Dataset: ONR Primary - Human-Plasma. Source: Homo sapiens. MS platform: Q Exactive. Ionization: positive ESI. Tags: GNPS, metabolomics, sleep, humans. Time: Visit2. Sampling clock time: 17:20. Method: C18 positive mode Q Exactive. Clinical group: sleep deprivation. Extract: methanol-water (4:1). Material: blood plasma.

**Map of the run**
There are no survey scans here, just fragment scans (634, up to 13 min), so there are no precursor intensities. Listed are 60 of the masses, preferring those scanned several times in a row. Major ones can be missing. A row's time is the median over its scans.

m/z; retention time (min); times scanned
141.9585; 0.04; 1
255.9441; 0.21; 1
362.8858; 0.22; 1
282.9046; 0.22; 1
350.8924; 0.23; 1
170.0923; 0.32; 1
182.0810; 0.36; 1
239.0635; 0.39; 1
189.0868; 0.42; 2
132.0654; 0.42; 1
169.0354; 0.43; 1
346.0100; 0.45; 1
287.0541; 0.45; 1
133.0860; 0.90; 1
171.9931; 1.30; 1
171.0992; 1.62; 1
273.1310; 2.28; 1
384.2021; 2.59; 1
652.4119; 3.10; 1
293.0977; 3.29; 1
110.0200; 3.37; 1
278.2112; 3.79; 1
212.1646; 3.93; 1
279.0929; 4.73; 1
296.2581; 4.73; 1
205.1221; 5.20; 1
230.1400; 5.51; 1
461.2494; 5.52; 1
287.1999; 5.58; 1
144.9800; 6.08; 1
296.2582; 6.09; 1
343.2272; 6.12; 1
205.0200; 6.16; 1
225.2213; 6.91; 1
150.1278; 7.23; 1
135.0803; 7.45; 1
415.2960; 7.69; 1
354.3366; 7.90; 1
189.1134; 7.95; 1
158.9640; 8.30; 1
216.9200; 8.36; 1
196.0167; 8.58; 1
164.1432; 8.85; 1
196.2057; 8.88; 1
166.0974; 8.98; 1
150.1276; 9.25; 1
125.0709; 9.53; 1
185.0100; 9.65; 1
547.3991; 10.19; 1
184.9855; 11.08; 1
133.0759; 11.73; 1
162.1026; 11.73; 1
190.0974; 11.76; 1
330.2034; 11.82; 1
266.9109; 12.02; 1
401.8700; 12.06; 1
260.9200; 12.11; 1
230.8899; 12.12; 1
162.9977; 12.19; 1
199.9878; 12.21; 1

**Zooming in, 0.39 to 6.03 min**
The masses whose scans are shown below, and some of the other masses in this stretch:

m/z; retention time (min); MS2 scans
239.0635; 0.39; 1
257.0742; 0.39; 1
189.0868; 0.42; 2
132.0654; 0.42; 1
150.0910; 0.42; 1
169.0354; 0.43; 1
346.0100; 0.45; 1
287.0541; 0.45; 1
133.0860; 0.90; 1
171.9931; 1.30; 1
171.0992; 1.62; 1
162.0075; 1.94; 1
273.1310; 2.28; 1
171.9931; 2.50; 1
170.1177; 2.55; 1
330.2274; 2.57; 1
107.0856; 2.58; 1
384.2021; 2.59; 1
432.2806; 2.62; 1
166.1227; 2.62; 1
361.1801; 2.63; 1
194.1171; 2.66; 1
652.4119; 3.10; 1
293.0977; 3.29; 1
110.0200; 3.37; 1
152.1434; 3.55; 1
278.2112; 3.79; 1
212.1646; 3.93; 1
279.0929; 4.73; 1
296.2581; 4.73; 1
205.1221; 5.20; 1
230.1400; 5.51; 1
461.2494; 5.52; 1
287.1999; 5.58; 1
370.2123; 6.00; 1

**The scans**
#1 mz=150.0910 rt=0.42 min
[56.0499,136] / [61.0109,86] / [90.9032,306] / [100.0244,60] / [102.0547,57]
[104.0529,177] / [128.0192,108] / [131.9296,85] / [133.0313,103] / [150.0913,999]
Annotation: Fragments with one fitting formula: 56.0499 C3H6N+. No formula scored well. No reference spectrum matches.

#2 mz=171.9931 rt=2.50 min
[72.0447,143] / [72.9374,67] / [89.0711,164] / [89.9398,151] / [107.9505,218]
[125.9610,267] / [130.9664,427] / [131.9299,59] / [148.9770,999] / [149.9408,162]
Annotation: Reads as inorganic or metal-containing ion. Estimated probability 0.80.

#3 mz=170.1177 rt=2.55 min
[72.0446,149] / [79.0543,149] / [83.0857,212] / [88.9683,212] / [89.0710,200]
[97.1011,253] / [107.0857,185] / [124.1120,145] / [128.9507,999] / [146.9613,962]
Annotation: The ion is C9H16NO2+. Much of the strong signal is not assigned to this ion.

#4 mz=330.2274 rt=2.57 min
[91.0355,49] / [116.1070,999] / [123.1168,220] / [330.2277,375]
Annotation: Tentative composition C17H32NO5+. Estimated probability 0.67.
Ranked candidates for C17H31NO5 [M+H]+:
  CCOCCCN(CC(C)C(=O)OC)C(=O)C(C)OCC1CC1: 12%
  CCOCCCN(CC(C)C(=O)O)C(=O)C(C)C1CCOCC1: 3%
  something else: 85%
Peaks:
  116.1070: C6H14NO+
  123.1168: C9H15+
  330.2277: C17H32NO5+ (precursor)

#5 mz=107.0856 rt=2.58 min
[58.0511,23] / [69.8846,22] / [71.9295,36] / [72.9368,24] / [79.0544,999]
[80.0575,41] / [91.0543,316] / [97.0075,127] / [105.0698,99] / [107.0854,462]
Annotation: Tentative composition C8H11+. Estimated probability 0.82.
Peaks:
  79.0544: C6H7+ (C2H4 lost)
  91.0543: C7H7+ (CH4 lost)
  107.0854: C8H11+ (precursor)

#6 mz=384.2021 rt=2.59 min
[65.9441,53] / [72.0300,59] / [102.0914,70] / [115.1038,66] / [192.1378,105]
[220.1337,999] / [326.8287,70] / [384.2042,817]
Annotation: Fragments with one fitting formula: 102.0914 C5H12NO+. Tentative formulas, best first: C19H30NO7+, score 0.38; C20H34NO2S2+, score 0.23. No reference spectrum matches.

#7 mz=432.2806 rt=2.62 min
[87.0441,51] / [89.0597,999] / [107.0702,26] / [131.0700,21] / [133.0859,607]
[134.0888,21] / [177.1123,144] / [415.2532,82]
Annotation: Likely Nonaethylene glycol, OCCOCCOCCOCCOCCOCCOCCOCCOCCO (C18H38O10, [M+NH4]+). Estimated probability 0.88.
Ranked candidates for C18H38O10 [M+NH4]+:
  Nonaethylene glycol, OCCOCCOCCOCCOCCOCCOCCOCCOCCO: 88%
  something else: 12%
Peaks:
  87.0441: C4H7O2+
  89.0597: C4H9O2+ (piece *CCOCCO)
  133.0859: C6H13O3+ (piece *CCOCCOCCO)
  177.1123: C8H17O4+ (piece *CCOCCOCCOCCO)
  415.2532: C18H39O10+ (NH3 lost)

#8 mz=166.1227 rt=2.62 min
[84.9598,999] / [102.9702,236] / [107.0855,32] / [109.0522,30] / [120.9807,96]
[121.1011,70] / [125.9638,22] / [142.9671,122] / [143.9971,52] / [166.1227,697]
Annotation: Tentative composition C10H16NO+. Much of the strong signal is not assigned to this ion.

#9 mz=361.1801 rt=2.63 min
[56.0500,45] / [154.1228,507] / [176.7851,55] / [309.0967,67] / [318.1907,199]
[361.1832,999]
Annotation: Fragments with one fitting formula: 154.1228 C9H16NO+, 56.0500 C3H6N+. No formula scored well. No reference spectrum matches.

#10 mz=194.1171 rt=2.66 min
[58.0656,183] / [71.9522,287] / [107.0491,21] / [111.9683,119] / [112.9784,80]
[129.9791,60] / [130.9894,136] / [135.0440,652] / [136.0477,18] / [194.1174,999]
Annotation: Likely formula C11H16NO2 ([M]+, ion C11H16NO2+). Estimated probability 0.81.
Ranked candidates for C11H16NO2 [M]+:
  (4-carboxyphenyl)methyl-trimethylazanium, C[N+](C)(C)Cc1ccc(C(=O)O)cc1: 48%
  (3-carboxyphenyl)methyl-trimethylazanium, C[N+](C)(C)Cc1cccc(C(=O)O)c1: 3%
  something else: 49%
Peaks:
  58.0656: C3H8N+
  135.0440: C8H7O2+ (C3H9N lost)
  194.1174: C11H16NO2+ (precursor)

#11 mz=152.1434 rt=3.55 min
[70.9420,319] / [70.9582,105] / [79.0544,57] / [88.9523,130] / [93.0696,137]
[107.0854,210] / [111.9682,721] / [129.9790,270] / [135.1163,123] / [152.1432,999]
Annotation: The ion is C10H18N+. Much of the strong signal is not assigned to this ion.

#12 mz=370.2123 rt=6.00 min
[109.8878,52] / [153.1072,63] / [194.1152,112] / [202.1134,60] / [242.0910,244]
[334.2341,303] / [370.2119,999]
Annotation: Tentative composition C18H34ClNNaO3+. Estimated probability 0.61.
Peaks:
  194.1152: C9H17NNaO2+
  242.0910: C10H18ClNNaO2+
  334.2341: C18H33NNaO3+ (HCl lost)
  370.2119: C18H34ClNNaO3+ (precursor)

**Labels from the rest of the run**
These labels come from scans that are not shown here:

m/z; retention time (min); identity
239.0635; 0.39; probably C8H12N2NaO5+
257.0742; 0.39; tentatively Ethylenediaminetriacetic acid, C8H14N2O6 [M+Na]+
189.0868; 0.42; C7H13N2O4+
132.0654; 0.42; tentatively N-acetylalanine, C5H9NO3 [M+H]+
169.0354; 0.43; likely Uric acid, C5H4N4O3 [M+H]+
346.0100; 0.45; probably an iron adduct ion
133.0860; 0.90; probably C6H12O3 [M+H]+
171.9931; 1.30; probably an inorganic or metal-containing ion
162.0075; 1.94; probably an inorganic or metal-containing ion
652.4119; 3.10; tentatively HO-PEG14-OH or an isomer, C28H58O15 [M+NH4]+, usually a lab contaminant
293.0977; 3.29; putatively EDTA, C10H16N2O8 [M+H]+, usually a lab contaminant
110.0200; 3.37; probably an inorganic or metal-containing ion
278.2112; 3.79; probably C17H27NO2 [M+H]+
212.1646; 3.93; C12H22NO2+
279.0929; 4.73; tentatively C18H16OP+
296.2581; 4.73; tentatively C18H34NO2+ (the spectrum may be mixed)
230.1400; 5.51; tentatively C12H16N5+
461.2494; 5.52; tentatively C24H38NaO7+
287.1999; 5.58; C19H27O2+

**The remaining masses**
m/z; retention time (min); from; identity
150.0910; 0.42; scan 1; no label
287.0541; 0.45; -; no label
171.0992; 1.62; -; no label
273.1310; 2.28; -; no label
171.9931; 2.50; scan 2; probably an inorganic or metal-containing ion
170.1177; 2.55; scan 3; probably C9H16NO2+ (the spectrum may be mixed)
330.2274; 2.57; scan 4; tentatively C17H32NO5+
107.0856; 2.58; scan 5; tentatively C8H11+
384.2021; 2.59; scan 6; no label
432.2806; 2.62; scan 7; likely Nonaethylene glycol, C18H38O10 [M+NH4]+, usually a lab contaminant
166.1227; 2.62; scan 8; tentatively C10H16NO+ (the spectrum may be mixed)
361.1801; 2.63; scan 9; no label
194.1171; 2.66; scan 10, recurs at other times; probably C11H16NO2 [M]+ (perhaps background, or a peak's tail)
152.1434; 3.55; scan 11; probably C10H18N+ (the spectrum may be mixed)
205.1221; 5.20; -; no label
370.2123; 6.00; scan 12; tentatively C18H34ClNNaO3+